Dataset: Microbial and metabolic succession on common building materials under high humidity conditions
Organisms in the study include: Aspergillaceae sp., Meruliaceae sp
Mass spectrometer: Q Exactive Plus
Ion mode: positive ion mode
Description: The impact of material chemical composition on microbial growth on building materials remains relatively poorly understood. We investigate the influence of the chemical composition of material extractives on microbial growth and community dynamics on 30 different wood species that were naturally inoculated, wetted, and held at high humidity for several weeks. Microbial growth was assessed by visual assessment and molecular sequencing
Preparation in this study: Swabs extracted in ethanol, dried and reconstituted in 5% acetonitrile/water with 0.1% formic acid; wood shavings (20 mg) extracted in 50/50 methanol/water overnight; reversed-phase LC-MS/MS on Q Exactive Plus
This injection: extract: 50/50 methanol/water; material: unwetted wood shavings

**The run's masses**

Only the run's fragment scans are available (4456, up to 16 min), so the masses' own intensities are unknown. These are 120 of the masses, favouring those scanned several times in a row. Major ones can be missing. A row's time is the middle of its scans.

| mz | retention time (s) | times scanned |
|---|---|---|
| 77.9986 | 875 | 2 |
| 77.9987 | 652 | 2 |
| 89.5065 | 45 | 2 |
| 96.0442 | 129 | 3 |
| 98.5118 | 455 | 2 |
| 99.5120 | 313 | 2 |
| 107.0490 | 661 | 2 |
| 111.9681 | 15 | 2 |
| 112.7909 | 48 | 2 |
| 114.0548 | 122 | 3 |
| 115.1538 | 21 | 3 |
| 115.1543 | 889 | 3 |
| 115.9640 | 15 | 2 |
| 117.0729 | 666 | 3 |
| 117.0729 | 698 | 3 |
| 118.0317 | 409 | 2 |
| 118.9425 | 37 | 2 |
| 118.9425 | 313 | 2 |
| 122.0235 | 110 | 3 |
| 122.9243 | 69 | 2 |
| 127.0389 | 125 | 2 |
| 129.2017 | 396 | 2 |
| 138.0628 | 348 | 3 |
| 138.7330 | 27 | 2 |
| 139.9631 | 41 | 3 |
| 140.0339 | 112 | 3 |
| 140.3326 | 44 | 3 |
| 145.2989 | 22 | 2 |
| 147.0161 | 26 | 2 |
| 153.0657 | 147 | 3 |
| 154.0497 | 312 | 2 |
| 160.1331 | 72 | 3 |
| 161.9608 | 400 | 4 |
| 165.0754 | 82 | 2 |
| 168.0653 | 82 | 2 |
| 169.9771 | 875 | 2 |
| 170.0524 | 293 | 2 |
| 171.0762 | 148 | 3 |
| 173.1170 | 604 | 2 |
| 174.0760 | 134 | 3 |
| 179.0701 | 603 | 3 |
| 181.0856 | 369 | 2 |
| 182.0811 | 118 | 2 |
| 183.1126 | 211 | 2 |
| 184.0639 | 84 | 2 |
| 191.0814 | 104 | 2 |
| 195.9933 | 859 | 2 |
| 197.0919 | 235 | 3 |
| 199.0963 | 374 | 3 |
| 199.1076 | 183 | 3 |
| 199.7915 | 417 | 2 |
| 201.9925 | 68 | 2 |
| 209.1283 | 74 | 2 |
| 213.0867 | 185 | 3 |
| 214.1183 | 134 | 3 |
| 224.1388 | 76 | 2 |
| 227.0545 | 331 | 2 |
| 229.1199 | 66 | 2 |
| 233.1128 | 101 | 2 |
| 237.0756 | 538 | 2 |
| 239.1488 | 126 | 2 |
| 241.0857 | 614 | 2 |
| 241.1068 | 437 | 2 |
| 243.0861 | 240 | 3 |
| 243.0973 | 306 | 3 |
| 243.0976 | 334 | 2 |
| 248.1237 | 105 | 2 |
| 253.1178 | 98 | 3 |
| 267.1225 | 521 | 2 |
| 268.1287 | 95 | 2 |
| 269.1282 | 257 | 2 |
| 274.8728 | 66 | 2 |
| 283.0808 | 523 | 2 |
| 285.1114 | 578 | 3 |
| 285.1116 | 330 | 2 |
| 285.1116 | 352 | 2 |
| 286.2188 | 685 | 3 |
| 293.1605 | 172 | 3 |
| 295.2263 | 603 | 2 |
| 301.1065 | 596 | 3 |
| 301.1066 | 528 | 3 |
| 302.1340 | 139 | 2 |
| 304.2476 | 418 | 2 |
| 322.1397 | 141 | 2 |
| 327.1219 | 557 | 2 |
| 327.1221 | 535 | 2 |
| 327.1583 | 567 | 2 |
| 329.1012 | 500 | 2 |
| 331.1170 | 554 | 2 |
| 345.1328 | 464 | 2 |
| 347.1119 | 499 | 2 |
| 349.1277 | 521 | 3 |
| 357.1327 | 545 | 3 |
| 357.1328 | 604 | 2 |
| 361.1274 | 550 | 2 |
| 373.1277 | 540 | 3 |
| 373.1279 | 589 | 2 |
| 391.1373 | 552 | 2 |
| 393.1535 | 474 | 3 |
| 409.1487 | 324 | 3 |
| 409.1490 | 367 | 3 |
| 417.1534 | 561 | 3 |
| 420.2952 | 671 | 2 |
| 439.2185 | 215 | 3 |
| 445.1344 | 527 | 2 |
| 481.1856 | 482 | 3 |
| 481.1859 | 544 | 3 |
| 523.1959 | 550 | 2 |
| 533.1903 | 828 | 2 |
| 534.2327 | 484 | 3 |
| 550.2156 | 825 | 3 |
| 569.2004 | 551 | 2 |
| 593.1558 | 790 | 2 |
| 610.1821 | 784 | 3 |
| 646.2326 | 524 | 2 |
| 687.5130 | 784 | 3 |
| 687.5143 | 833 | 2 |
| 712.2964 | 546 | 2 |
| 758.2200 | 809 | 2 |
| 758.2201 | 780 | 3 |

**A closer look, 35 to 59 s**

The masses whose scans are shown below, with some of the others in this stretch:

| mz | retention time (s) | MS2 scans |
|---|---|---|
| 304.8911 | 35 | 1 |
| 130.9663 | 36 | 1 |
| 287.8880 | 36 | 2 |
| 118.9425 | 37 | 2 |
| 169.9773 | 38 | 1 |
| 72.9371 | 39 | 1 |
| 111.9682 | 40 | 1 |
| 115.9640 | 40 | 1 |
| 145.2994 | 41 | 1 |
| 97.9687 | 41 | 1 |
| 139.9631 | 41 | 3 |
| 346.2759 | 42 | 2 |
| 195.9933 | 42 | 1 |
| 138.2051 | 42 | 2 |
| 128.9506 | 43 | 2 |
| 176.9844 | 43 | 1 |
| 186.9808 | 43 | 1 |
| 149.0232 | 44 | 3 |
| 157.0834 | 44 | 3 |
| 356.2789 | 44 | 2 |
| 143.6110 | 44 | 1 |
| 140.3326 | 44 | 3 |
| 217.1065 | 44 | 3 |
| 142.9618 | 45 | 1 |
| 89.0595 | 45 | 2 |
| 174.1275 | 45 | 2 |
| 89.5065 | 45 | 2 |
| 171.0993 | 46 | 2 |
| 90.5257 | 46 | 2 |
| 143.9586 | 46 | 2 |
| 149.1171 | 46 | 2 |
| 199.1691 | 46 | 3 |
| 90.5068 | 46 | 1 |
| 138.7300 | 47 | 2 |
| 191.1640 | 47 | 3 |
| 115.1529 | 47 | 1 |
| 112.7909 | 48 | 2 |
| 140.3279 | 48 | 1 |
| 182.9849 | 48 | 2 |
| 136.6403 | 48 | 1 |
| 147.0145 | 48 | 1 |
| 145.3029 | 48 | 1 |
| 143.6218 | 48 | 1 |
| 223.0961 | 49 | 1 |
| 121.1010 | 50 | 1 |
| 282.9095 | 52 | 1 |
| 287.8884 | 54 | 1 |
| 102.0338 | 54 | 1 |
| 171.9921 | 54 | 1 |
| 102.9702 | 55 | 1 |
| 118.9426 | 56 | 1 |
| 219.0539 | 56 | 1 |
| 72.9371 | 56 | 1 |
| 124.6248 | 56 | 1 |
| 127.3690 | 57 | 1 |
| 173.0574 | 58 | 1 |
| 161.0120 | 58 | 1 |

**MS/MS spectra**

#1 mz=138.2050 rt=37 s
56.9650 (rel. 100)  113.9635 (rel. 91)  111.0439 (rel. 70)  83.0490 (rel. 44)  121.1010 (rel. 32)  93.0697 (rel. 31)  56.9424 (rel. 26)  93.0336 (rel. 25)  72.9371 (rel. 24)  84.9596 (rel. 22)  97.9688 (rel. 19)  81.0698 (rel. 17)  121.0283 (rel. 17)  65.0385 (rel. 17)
No formula scored well. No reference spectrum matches.

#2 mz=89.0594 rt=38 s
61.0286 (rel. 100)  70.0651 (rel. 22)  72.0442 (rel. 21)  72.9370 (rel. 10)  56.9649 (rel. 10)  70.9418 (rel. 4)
Neutral losses: C2H4 to 61.0286. By mass alone: 61.0286 C2H5O2+. No formula scored well. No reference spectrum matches.

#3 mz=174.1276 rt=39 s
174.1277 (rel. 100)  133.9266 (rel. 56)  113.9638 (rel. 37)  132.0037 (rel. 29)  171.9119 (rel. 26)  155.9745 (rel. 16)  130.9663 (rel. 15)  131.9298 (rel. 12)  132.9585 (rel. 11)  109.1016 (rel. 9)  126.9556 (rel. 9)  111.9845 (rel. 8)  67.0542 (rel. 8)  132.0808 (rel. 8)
Neutral losses: C3H6 to 132.0808. Ion formula probably C12H16N+. The call may need more than this one scan. Some main peaks are unassigned, so the spectrum may be mixed.

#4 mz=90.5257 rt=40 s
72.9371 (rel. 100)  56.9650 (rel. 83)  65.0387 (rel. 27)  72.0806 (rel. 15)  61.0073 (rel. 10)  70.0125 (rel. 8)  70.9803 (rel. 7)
No formula scored well. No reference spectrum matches.

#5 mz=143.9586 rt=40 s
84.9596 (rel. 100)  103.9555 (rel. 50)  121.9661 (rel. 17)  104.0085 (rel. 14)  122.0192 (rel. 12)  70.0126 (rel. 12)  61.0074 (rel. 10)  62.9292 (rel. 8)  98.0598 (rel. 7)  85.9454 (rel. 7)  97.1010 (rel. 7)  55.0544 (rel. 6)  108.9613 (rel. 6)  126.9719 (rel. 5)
No formula scored well. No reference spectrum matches.

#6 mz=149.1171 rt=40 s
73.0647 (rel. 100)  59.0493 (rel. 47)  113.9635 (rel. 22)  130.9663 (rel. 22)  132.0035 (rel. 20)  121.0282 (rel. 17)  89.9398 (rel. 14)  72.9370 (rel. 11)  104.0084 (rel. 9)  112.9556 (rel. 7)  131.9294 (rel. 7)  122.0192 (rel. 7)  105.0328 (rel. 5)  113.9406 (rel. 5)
Ion C7H17O3+, likely [M+H]+ of C7H16O3; structure open.

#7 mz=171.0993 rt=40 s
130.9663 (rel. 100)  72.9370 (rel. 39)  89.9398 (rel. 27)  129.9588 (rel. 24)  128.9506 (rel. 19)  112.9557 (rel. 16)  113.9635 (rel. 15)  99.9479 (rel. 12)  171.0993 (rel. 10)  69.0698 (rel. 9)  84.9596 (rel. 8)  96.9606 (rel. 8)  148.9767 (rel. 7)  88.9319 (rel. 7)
Composition C7H16NaO3+; not identified further. Another ion of the same compound would help confirm this. Some main peaks are unassigned, so the spectrum may be mixed.

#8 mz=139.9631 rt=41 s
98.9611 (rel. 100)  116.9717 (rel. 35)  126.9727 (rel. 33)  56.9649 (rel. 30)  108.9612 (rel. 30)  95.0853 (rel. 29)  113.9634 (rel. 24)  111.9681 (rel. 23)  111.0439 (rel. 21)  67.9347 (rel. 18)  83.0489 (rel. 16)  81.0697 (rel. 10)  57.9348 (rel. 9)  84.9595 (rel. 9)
Reads as inorganic or metal-containing ion.

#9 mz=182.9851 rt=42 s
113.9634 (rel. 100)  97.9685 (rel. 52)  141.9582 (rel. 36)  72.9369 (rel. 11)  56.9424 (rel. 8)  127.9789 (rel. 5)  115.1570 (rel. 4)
Reads as inorganic or metal-containing ion.

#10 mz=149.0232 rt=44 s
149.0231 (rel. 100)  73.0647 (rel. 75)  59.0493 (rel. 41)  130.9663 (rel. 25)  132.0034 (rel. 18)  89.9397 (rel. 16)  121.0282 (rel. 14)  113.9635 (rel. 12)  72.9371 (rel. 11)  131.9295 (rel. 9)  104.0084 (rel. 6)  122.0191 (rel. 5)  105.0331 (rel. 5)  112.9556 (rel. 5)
Neutral losses: CO to 121.0282. Ion formula probably C8H5O3+. Possibly formed in the source. Some main peaks are unassigned, so the spectrum may be mixed.

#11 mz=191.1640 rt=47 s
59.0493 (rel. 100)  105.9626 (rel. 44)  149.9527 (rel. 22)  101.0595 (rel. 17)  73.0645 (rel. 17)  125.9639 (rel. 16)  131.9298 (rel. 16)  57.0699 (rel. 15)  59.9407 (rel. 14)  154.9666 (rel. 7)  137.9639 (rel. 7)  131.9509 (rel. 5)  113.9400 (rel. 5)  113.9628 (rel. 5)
Ion C10H23O3+, likely [M+H]+ of C10H22O3; structure open.
Ranked candidates for C10H22O3 [M+H]+: 1-(1-butoxypropan-2-yloxy)propan-2-ol, CCCCOCC(C)OCC(C)O, p=0.18; 2-(2-butoxypropoxy)propan-1-ol, CCCCOC(C)COC(C)CO, p=0.05; not listed, p=0.77

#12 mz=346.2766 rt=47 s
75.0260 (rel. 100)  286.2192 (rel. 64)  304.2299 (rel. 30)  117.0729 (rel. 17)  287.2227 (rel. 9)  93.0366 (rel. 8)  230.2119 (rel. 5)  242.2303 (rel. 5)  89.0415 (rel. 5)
Neutral losses: C3H6 to 304.2299. Formula candidates: C19H40NO2S+, score 0.38. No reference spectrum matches.

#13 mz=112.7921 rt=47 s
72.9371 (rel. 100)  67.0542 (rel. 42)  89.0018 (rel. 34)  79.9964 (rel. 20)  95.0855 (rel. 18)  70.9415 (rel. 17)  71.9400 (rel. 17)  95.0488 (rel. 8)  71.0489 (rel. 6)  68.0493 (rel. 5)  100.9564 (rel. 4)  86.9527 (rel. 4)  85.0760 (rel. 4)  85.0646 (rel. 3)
No formula scored well. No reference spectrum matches.

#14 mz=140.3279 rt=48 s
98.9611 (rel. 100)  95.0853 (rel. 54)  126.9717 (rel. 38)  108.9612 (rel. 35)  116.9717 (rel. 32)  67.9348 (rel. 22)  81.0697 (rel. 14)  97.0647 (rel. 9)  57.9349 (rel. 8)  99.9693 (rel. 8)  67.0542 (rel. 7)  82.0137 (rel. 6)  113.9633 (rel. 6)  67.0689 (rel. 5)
No formula scored well. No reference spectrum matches.

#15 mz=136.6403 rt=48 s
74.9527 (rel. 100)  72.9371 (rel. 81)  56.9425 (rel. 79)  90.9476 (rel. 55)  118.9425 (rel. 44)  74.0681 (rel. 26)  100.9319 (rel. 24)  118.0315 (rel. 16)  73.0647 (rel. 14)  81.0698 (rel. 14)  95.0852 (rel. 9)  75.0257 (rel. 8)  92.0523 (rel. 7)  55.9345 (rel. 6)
No formula scored well. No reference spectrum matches.

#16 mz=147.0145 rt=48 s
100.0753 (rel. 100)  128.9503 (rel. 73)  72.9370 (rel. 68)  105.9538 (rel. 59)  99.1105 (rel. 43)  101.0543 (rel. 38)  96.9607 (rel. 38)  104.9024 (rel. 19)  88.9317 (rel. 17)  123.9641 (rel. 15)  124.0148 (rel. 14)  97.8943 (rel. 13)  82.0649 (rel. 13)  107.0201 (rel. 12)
Reads as inorganic or metal-containing ion.

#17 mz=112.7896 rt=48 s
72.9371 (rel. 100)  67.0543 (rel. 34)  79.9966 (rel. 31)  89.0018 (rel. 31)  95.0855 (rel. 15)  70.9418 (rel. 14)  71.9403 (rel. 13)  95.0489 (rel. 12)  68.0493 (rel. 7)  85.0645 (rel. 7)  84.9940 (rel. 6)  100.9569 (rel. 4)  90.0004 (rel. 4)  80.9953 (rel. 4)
No formula scored well. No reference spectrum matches.

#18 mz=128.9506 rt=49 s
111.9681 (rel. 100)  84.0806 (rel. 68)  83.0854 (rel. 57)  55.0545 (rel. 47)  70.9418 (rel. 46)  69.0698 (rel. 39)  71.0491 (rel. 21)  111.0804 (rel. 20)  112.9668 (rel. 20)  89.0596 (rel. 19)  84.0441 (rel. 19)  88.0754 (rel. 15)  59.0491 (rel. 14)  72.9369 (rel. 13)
No formula scored well. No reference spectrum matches.

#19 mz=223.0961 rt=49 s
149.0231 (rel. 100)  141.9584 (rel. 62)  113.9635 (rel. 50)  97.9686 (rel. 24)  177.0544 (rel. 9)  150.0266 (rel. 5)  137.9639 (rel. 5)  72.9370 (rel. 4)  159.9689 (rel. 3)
Likely Diethyl phthalate, CCOC(=O)c1ccccc1C(=O)OCC or a close isomer (C12H14O4, [M+H]+). Some main peaks are unassigned, so the spectrum may be mixed.

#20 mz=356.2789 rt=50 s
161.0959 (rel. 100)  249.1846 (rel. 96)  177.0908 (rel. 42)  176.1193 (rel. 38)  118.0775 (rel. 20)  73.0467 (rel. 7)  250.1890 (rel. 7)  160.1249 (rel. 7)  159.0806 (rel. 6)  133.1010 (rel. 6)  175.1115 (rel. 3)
Tentatively 1,4-bis(2-tert-butylperoxypropan-2-yl)benzene, CC(C)(C)OOC(C)(C)c1ccc(C(C)(C)OOC(C)(C)C)cc1 (C20H34O4, [M+NH4]+).
Ranked candidates for C20H34O4 [M+NH4]+: 1,4-bis(2-tert-butylperoxypropan-2-yl)benzene, CC(C)(C)OOC(C)(C)c1ccc(C(C)(C)OOC(C)(C)C)cc1, p=0.57; not listed, p=0.43

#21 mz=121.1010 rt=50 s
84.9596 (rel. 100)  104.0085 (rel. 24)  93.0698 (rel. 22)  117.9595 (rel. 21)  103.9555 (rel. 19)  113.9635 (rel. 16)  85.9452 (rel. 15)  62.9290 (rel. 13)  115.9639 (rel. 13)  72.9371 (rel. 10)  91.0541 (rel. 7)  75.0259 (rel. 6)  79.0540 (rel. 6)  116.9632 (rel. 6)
Neutral losses: C2H4 to 93.0698. Ion formula probably C9H13+. Some main peaks are unassigned, so the spectrum may be mixed.

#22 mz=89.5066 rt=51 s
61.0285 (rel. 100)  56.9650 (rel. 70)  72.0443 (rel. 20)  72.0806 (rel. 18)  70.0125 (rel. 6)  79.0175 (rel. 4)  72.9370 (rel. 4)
No formula scored well. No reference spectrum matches.

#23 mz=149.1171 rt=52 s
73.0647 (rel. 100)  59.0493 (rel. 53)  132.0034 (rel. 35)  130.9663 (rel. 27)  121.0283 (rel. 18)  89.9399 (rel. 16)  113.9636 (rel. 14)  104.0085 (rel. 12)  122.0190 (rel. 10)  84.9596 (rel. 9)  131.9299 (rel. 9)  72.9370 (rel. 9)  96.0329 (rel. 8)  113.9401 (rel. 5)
Ion C7H17O3+, likely [M+H]+ of C7H16O3; structure open. Class: Organooxygen compounds.

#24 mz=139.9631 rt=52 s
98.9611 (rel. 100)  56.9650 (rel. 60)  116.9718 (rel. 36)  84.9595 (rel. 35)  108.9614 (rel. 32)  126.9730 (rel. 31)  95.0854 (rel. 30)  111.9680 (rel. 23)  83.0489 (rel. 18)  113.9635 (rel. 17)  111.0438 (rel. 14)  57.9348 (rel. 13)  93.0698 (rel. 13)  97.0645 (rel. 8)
Reads as inorganic or metal-containing ion.

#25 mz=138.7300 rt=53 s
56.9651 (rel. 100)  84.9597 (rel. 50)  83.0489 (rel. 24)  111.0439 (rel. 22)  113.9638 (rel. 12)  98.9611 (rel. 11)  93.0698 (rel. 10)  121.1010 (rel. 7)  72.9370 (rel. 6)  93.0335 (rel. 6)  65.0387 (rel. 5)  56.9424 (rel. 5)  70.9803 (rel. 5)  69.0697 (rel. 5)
No formula scored well. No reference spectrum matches.

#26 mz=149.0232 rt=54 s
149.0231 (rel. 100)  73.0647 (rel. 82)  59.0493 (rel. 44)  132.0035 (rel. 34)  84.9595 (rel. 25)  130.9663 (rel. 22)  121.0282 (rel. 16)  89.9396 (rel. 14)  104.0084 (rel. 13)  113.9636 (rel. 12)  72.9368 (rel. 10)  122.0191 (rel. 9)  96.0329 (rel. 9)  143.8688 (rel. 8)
Neutral losses: CO to 121.0282. Ion formula probably C8H5O3+. A better scan would help confirm this. Some main peaks are unassigned, so the spectrum may be mixed.

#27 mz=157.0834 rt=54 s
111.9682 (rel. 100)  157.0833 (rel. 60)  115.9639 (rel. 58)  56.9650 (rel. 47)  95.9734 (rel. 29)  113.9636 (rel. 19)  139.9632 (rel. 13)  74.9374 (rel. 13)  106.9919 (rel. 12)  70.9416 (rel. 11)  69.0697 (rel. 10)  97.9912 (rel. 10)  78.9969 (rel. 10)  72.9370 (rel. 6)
Ion formula probably C6H14NaO3+. Another ion of the same compound would help confirm this. Some main peaks are unassigned, so the spectrum may be mixed.

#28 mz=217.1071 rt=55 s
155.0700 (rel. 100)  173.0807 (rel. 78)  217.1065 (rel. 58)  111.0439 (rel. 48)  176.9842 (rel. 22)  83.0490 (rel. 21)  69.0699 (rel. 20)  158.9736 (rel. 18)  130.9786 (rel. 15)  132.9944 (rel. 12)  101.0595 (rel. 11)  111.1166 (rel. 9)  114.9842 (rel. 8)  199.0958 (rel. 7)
Tentatively Lactone G (AA-DEG), O=C1CCCCC(=O)OCCOCCO1 or a related isomer (C10H16O5, [M+H]+).
Ranked candidates: Lactone G (AA-DEG), O=C1CCCCC(=O)OCCOCCO1 as [M+H]+, p=0.32; bis(2-hydroxyethyl) hexanedioate, O=C(CCCCC(=O)OCCO)OCCO as [M+H-H2O]+, p=0.07; 6-[2-(2-hydroxyethoxy)ethoxy]-6-oxohexanoic acid, O=C(O)CCCCC(=O)OCCOCCO as [M+H-H2O]+, p=0.06; not listed, p=0.55

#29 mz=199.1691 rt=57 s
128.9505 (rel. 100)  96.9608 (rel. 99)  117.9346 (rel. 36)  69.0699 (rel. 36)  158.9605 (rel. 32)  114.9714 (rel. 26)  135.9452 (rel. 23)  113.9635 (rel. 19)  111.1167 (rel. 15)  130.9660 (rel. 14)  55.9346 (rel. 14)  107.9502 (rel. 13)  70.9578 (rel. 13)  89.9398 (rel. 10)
Ion formula probably C12H23O2+. Some main peaks are unassigned, so the spectrum may be mixed.

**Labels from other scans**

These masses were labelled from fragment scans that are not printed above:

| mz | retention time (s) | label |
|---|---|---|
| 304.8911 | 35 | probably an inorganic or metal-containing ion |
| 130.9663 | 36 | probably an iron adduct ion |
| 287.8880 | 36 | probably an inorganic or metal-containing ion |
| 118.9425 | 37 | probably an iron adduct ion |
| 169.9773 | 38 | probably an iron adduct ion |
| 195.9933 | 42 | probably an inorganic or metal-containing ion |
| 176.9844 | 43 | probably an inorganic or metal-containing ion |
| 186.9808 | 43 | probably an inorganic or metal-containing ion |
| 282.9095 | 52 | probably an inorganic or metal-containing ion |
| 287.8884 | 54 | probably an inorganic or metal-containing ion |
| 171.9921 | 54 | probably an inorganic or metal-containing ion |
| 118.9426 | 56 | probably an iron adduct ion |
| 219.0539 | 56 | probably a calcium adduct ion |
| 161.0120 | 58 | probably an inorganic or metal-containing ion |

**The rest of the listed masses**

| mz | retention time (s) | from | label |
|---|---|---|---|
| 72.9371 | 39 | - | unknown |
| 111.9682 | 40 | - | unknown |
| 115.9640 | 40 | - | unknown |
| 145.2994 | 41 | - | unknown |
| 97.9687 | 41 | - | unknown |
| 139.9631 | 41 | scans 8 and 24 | probably an inorganic or metal-containing ion |
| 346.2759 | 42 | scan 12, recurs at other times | unknown (perhaps background, or a peak's tail) |
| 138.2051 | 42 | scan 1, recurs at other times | unknown (perhaps background, or a peak's tail) |
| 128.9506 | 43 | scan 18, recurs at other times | unknown (perhaps background, or a peak's tail) |
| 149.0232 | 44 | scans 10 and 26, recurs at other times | tentatively C8H5O3+ (the spectrum may be mixed) (perhaps background, or a peak's tail) |
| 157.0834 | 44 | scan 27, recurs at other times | tentatively C6H14NaO3+ (the spectrum may be mixed) (perhaps background, or a peak's tail) |
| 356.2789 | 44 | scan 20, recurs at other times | tentatively 1,4-bis(2-tert-butylperoxypropan-2-yl)benzene, C20H34O4 [M+NH4]+, usually a lab contaminant (perhaps background, or a peak's tail) |
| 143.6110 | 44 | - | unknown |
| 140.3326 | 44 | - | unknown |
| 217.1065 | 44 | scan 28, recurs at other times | tentatively Lactone G (AA-DEG) or an isomer, C10H16O5 [M+H]+, usually a lab contaminant (perhaps background, or a peak's tail) |
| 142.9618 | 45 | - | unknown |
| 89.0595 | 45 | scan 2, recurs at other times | unknown (perhaps background, or a peak's tail) |
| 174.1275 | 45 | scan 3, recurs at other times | tentatively C12H16N+ (the spectrum may be mixed) (perhaps background, or a peak's tail) |
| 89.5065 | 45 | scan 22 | unknown |
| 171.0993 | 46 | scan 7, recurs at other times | probably C7H16NaO3+ (the spectrum may be mixed) (perhaps background, or a peak's tail) |
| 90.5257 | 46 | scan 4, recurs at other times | unknown (perhaps background, or a peak's tail) |
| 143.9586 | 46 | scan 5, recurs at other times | unknown (perhaps background, or a peak's tail) |
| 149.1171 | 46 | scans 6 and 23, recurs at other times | probably C7H16O3 [M+H]+ (perhaps background, or a peak's tail) |
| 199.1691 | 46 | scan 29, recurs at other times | tentatively C12H23O2+ (the spectrum may be mixed) (perhaps background, or a peak's tail) |
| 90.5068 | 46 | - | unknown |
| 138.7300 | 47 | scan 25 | unknown |
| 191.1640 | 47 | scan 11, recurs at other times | probably C10H22O3 [M+H]+ (perhaps background, or a peak's tail) |
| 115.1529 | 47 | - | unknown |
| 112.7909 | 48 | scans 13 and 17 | unknown |
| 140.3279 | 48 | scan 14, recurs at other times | unknown (perhaps background, or a peak's tail) |
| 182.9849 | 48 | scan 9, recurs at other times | probably an inorganic or metal-containing ion (perhaps background, or a peak's tail) |
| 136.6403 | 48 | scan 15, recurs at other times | unknown (perhaps background, or a peak's tail) |
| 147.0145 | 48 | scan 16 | probably an inorganic or metal-containing ion |
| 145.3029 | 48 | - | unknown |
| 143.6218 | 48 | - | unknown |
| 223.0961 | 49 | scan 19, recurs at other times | likely Diethyl phthalate or an isomer, C12H14O4 [M+H]+ (the spectrum may be mixed), usually a lab contaminant (perhaps background, or a peak's tail) |
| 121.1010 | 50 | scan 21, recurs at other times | tentatively C9H13+ (the spectrum may be mixed) (perhaps background, or a peak's tail) |
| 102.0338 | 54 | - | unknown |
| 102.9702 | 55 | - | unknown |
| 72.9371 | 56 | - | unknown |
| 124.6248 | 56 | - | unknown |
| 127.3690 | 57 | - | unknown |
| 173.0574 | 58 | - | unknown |